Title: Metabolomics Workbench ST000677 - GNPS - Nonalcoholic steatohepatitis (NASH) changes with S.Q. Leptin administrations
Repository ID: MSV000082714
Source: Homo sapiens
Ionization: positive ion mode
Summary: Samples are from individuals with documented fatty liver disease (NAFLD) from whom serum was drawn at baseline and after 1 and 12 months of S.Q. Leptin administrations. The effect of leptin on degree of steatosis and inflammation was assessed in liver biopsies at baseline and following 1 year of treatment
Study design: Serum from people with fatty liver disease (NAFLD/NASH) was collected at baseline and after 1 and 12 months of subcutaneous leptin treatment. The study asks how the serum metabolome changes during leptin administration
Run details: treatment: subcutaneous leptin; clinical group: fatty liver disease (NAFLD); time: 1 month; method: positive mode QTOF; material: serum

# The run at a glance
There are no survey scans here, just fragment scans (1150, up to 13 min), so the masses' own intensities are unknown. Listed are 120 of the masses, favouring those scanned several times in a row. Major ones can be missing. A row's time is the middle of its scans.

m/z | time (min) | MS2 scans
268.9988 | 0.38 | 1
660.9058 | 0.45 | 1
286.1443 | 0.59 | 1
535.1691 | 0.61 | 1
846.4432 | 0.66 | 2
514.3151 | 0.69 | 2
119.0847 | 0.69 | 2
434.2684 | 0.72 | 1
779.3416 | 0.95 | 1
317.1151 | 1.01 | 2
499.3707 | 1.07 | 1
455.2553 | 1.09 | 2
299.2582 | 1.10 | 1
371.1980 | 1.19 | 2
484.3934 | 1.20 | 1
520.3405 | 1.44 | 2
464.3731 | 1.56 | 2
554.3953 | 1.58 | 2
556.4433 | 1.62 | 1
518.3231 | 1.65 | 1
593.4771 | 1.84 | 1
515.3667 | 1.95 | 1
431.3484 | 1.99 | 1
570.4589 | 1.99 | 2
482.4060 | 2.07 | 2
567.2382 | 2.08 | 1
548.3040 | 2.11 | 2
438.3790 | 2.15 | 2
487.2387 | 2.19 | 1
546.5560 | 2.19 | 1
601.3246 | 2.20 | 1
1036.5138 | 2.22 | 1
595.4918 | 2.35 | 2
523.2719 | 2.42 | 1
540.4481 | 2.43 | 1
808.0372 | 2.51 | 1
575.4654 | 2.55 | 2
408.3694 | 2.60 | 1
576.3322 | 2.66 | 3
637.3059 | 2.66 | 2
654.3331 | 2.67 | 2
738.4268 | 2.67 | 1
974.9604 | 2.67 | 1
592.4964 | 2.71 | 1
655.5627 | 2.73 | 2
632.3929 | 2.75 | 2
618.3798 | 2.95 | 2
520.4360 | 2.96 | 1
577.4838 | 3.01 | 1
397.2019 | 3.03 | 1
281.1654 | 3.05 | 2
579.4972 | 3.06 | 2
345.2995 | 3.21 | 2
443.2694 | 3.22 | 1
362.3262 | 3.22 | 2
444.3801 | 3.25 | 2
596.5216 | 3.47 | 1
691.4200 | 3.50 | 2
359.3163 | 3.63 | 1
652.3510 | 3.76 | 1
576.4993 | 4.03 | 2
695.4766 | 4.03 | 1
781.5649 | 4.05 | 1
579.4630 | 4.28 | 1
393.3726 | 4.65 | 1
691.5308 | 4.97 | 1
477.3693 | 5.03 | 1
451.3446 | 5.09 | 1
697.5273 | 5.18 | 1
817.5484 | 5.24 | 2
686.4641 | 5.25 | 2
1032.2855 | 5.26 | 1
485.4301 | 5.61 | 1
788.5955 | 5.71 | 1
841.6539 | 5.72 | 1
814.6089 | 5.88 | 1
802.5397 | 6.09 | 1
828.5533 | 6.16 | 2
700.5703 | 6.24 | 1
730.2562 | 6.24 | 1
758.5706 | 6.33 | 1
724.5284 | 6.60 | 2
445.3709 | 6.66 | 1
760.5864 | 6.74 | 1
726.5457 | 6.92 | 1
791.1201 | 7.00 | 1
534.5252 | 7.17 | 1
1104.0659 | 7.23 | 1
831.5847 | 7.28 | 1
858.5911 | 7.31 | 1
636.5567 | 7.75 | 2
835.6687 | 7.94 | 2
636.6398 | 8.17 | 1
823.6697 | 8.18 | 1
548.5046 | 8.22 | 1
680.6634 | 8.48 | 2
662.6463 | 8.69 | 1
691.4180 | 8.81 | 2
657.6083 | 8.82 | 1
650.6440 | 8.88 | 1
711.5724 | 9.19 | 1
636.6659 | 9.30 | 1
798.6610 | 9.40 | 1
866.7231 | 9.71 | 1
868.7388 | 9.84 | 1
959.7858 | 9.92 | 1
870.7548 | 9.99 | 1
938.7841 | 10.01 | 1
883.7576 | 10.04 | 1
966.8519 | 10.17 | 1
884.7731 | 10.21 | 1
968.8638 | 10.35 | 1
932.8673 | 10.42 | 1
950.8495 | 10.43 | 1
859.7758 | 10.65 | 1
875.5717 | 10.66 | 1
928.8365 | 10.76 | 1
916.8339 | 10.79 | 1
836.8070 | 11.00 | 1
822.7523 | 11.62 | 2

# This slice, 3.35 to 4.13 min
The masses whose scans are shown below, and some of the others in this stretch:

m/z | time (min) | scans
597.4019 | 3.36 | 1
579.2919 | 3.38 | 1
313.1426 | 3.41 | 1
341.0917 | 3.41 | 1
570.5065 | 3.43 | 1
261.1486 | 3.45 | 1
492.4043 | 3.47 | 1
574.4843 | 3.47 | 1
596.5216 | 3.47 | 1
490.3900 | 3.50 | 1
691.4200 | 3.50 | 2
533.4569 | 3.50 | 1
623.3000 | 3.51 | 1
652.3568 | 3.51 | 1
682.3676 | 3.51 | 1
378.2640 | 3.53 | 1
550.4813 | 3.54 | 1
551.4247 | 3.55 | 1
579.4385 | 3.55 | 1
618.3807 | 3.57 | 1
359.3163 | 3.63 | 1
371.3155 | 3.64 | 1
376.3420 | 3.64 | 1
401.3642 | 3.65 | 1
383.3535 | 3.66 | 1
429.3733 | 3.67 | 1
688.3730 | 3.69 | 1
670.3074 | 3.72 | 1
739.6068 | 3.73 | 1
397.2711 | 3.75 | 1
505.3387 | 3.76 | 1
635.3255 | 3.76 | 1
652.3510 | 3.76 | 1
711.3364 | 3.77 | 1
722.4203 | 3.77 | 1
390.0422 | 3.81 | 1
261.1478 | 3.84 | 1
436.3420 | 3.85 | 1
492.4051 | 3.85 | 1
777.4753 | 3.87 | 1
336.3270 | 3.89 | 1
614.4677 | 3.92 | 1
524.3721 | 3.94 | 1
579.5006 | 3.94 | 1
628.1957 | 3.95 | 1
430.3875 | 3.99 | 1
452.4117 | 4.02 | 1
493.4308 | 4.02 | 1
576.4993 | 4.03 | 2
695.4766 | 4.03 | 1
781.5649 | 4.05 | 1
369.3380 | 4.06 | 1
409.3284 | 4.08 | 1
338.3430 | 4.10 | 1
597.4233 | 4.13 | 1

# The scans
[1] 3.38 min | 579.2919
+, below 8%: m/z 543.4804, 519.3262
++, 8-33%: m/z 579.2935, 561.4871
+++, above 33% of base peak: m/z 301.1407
The ion is C32H44NaO8+. (p = 0.96).
Assigned peaks:
  301.1407 = C16H22NaO4+
  579.2935 = C32H44NaO8+ (precursor)

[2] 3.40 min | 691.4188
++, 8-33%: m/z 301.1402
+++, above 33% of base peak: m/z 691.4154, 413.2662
Tentative composition C40H60NaO8+. (p = 0.87).
Assigned peaks:
  301.1402 = C16H22NaO4+
  691.4154 = C40H60NaO8+ (precursor)

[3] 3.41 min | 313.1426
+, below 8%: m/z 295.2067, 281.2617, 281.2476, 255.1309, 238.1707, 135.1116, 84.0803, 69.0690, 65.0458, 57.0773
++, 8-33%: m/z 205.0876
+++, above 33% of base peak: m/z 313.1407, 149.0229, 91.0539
[M+H]+ of C19H20O4; probably Benzyl butyl phthalate, CCCCOC(=O)c1ccccc1C(=O)OCc1ccccc1 or a near isomer. (p = 0.81). Likely class: Benzene and substituted derivatives.
Structure candidates for C19H20O4 [M+H]+, most likely first:
  Benzyl butyl phthalate, CCCCOC(=O)c1ccccc1C(=O)OCc1ccccc1 0.45
  something else 0.55
Assigned peaks:
  91.0539 = C7H7+
  149.0229 = C8H5O3+
  313.1407 = C19H21O4+ (precursor)

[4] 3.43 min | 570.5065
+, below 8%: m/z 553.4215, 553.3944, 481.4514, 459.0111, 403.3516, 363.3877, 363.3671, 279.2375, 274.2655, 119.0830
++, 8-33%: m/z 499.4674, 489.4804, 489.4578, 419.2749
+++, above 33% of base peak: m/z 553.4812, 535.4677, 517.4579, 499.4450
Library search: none. Candidate ion formulas, none certain: C34H68NO5+ 0.16. Neutral losses: H2O + NH3 to 535.4677.

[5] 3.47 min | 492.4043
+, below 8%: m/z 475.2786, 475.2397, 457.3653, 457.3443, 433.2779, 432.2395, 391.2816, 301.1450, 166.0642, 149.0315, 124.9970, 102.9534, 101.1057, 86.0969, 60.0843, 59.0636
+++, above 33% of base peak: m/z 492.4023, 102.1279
Tentative composition C30H54NO4+. This scan alone may not settle the call. (p = 0.69).
Assigned peaks:
  102.1279 = C6H16N+
  492.4023 = C30H54NO4+ (precursor)

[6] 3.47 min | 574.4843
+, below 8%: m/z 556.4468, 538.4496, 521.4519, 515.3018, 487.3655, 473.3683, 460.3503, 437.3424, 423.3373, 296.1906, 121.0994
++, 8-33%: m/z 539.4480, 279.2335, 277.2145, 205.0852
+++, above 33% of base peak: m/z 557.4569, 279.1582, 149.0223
Tentative composition C36H64NO4+. (p = 0.65).
Assigned peaks:
  149.0223 = C8H5O3+
  205.0852 = C12H13O3+
  277.2145 = C18H29O2+
  279.1582 = C16H23O4+
  539.4480 = C36H59O3+ loss of H2O + NH3
  557.4569 = C36H61O4+ loss of NH3

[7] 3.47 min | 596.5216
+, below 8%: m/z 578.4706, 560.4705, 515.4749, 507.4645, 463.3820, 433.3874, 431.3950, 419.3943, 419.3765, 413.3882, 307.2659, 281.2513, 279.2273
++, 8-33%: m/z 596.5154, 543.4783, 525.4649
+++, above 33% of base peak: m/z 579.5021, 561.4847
Tentative composition C36H70NO5+. (p = 0.76).
Assigned peaks:
  525.4649 = C36H61O2+
  543.4783 = C36H63O3+ loss of 2 H2O + NH3
  561.4847 = C36H65O4+ loss of H2O + NH3

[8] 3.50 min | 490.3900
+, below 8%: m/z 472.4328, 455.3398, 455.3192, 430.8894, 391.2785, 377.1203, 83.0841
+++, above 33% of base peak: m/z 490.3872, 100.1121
C30H52NO4+; most likely C30H51NO4 as [M+H]+. No structure assigned. (p = 0.84).
Assigned peaks:
  100.1121 = C6H14N+
  490.3872 = C30H52NO4+ (precursor)

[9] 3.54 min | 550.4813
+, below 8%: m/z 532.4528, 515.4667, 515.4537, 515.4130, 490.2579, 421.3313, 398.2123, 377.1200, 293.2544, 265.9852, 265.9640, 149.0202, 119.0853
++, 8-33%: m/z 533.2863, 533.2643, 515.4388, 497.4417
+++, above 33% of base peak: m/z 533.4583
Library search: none. Candidate ion formulas, none certain: C34H64NO4+ 0.42.

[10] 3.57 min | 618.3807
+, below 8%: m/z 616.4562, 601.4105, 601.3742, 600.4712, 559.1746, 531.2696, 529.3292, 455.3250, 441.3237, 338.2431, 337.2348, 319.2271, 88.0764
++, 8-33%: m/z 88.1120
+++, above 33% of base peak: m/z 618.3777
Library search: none. Candidate ion formulas, none certain: C38H52NO6+ 0.18. By mass alone: 88.1120 C5H14N+.

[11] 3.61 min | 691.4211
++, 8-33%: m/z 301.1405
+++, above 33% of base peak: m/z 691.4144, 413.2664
Tentative composition C40H60NaO8+. This scan alone may not settle the call. (p = 0.86).
Assigned peaks:
  301.1405 = C16H22NaO4+
  691.4144 = C40H60NaO8+ (precursor)

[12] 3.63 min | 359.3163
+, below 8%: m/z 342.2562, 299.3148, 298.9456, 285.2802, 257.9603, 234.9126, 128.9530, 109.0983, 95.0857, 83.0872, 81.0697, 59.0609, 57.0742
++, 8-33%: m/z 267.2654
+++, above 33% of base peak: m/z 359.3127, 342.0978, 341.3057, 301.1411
Probably MG 18:0, C21H42O4, as [M+H]+.

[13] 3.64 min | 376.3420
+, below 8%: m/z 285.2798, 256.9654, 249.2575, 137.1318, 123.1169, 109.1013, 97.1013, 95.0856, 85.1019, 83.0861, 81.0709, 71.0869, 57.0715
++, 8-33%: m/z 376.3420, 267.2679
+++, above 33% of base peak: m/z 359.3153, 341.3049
Appears at about the same time as scan 12, and the two masses fit one molecule, C21H42O4, as [M+H]+ there and [M+NH4]+ here. That would make the ion C21H46NO4+.
Assigned peaks:
  267.2679 = C18H35O+
  285.2798 = C18H37O2+ loss of C3H9NO2
  341.3049 = C21H41O3+ loss of H2O + NH3
  359.3153 = C21H43O4+ loss of NH3
  376.3420 = C21H46NO4+ (precursor)

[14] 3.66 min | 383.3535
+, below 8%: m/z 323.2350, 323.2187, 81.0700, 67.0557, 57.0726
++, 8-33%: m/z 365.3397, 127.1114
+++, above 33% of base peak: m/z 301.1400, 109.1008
Tentative composition C24H47O3+.

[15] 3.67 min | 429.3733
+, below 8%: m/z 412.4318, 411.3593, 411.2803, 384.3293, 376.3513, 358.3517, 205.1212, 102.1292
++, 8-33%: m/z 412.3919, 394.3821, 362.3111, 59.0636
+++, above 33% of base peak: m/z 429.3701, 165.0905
C29H49O2+; most likely C29H48O2 as [M+H]+. No structure assigned. (p = 0.79). Likely class: Prenol lipids. This scan alone may not settle the call.
Structure candidates for C29H48O2 [M+H]+, most likely first:
  Cc1c(C)c2c(c(C)c1O)CCC(C)(C=CCC(C)CCCC(C)CCCC(C)C)O2 0.17
  Cc1c(C)c2c(c(C)c1O)CCC(C)(CCCC(C)CCCC(C)CCC1CC1C)O2 0.05
  C=C(C)C(CCC(C)CCCC(C)C)CCC1(C)CCc2c(C)c(O)c(C)c(C)c2O1 0.04
  CCCCCCCCCCCCCC=CCC1(C)CCc2c(C)c(O)c(C)c(C)c2O1 0.03
  something else 0.71
Assigned peaks:
  165.0905 = C10H13O2+
  205.1212 = C13H17O2+
  411.3593 = C29H47O+ loss of H2O
  429.3701 = C29H49O2+ (precursor)

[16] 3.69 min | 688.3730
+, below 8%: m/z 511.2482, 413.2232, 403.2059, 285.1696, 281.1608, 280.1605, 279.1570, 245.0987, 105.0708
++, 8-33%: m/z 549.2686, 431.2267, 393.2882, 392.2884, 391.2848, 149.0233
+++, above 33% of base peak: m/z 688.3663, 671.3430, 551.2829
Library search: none. Candidate ion formulas, none certain: C41H49F3N3O3+ 0.10. Neutral losses: NH3 to 671.3430.

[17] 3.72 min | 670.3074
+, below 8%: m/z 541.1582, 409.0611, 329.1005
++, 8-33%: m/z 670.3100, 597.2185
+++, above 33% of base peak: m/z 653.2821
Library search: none. Candidate ion formulas, none certain: C36H43F3N3O6+ 0.11.

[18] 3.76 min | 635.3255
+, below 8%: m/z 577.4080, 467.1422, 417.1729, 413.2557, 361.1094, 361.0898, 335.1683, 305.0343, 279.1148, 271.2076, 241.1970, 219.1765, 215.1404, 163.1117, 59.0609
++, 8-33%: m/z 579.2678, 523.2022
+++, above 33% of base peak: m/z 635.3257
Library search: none. Formula: undetermined. By mass alone: 163.1117 C11H15O+, 59.0609 C2H7N2+.

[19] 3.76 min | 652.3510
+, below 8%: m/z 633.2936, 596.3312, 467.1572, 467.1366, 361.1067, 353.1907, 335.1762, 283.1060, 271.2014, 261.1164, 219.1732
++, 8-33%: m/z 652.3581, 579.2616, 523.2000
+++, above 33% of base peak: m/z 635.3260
Tentative composition C34H56NO7P2+. (p = 0.57).
Assigned peaks:
  523.2000 = C26H37O7P2+
  579.2616 = C30H45O7P2+ loss of C4H11N
  635.3260 = C34H53O7P2+ loss of NH3
  652.3581 = C34H56NO7P2+ (precursor)

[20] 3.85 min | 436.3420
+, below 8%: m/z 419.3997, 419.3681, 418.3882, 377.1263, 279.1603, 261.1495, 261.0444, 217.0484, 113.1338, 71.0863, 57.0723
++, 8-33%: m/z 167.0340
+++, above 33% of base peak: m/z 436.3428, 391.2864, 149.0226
Tentative composition C26H46NO4+. This spectrum alone may not be enough to confirm it. (p = 0.63).
Assigned peaks:
  149.0226 = C8H5O3+
  167.0340 = C8H7O4+
  279.1603 = C16H23O4+
  436.3428 = C26H46NO4+ (precursor)

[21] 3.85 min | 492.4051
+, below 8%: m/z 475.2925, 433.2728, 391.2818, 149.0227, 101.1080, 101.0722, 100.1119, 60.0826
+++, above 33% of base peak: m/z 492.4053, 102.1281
Tentative composition C30H54NO4+. (p = 0.81)

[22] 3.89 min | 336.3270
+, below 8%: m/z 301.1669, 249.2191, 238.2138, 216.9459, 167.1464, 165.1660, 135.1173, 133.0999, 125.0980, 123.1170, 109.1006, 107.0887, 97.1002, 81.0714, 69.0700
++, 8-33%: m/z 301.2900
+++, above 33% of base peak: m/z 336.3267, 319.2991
Tentative composition C22H42NO+. (p = 0.83).
Assigned peaks:
  69.0700 = C5H9+
  97.1002 = C7H13+
  109.1006 = C8H13+
  123.1170 = C9H15+
  135.1173 = C10H15+
  301.2900 = C22H37+ loss of H2O + NH3
  319.2991 = C22H39O+ loss of NH3
  336.3267 = C22H42NO+ (precursor)

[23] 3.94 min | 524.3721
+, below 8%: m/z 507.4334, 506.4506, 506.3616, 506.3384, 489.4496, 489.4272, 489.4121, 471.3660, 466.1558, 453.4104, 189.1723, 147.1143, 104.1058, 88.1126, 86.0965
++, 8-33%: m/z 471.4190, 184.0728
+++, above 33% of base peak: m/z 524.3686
lysophosphatidylcholine; LPC 18:0; C26H54NO7P; [M+H]+.
Assigned peaks:
  86.0965 = C5H12N+
  88.1126 = C5H14N+
  104.1058 = C5H14NO+
  184.0728 = C5H15NO4P+
  506.3616 = C26H53NO6P+ loss of H2O
  524.3686 = C26H55NO7P+ (precursor)

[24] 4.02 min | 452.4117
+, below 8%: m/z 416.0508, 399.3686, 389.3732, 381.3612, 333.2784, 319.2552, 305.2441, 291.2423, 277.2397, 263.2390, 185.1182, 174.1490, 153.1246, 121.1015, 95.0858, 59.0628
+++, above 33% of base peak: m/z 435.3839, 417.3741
C28H54NO3+; most likely C28H50O3 as [M+NH4]+. No structure assigned. (p = 0.75).
Structure candidates for C28H50O3 [M+NH4]+, most likely first:
  15-(5-nonylfuran-2-yl)pentadecanoic acid, CCCCCCCCCc1ccc(CCCCCCCCCCCCCCC(=O)O)o1 0.40
  something else 0.60
Assigned peaks:
  417.3741 = C28H49O2+ loss of H2O + NH3
  435.3839 = C28H51O3+ loss of NH3

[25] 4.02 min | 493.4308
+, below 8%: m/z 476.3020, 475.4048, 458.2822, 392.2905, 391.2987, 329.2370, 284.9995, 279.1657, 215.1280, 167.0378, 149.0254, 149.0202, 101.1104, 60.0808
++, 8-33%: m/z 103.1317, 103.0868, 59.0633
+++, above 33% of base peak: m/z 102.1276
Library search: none. Formula: undetermined. By mass alone: 103.0868 C4H11N2O+, 102.1276 C6H16N+.

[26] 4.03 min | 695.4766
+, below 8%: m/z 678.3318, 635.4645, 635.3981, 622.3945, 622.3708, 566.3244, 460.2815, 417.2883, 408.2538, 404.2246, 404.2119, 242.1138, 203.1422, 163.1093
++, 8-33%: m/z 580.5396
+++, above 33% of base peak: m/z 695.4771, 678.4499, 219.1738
Tentative composition C40H63N4O6+. (p = 0.67).
Assigned peaks:
  219.1738 = C15H23O+
  242.1138 = C10H16N3O4+
  678.4499 = C40H60N3O6+ loss of NH3
  695.4771 = C40H63N4O6+ (precursor)

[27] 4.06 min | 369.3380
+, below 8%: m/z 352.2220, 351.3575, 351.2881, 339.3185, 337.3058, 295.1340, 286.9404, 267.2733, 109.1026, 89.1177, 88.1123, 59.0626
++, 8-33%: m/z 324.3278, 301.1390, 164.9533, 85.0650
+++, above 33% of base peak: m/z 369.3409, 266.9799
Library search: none. Formula: undetermined. By mass alone: 88.1123 C5H14N+, 85.0650 C5H9O+.

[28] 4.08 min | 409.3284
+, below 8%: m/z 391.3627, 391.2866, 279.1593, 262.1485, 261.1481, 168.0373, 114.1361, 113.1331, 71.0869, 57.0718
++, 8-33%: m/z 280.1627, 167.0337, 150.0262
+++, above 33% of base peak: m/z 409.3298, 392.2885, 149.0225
Tentative composition C23H46NaO4+. This ion alone may not settle the call.

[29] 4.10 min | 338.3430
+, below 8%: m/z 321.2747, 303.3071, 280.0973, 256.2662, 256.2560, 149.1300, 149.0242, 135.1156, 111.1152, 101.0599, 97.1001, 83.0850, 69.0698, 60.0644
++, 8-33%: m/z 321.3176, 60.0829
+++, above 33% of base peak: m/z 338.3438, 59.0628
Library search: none. Formula: undetermined. By mass alone: 97.1001 C7H13+, 69.0698 C5H9+.

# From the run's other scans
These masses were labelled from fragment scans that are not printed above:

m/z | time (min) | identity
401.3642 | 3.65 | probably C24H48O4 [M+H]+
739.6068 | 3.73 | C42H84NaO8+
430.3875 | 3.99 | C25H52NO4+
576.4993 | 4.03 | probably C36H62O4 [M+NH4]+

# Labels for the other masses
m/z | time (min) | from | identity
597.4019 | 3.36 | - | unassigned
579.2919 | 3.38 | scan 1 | C32H44NaO8+
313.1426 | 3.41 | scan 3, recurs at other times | likely Benzyl butyl phthalate or an isomer, C19H20O4 [M+H]+, usually a lab contaminant (perhaps background, or a peak's tail)
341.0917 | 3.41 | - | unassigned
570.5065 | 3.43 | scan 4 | unassigned
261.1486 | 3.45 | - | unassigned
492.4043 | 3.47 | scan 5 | tentatively C30H54NO4+
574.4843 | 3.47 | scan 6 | tentatively C36H64NO4+
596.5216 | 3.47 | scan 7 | tentatively C36H70NO5+
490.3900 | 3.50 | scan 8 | probably C30H51NO4 [M+H]+
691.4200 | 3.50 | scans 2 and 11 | tentatively C40H60NaO8+
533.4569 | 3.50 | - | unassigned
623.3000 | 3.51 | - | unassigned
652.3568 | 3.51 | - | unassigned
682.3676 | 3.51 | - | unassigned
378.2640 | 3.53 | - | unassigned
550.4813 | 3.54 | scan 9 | unassigned
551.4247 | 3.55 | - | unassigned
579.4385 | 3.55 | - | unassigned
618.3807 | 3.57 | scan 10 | unassigned
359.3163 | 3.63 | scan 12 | likely MG 18:0, C21H42O4 [M+H]+
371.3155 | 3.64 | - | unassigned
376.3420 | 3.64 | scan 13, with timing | probably [M+NH4]+ of the molecule that gives 359.3163 (likely MG 18:0)
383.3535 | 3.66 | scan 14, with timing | probably [M+H-H2O]+ of the molecule that gives 401.3642 (C24H48O4)
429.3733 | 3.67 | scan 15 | probably C29H48O2 [M+H]+
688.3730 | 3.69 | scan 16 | unassigned
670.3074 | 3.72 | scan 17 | unassigned
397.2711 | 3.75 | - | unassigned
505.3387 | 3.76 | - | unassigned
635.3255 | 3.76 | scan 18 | unassigned
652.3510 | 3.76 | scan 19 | tentatively C34H56NO7P2+
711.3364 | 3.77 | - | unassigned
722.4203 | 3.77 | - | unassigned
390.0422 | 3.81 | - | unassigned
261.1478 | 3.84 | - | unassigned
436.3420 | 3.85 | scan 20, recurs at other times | tentatively C26H46NO4+ (perhaps background, or a peak's tail)
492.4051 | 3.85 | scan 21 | tentatively C30H54NO4+
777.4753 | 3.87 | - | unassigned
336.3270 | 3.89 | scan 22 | tentatively C22H42NO+
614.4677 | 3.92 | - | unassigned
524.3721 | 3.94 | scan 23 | LPC 18:0, C26H54NO7P [M+H]+
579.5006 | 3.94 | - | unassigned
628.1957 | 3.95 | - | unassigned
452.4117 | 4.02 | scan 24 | probably C28H50O3 [M+NH4]+
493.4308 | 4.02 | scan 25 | unassigned
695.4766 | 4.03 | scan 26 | tentatively C40H63N4O6+
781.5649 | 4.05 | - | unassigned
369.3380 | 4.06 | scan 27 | unassigned
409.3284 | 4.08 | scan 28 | tentatively C23H46NaO4+
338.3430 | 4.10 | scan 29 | unassigned
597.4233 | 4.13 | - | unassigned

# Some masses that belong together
- At 3.63 min, 2 masses probably come from one molecule, likely MG 18:0 (C21H42O4): 359.3163 [M+H]+ and 376.3420 [M+NH4]+.
- At 3.65 min, 2 masses probably come from one molecule, C24H48O4: 401.3642 [M+H]+ and 383.3535 [M+H-H2O]+.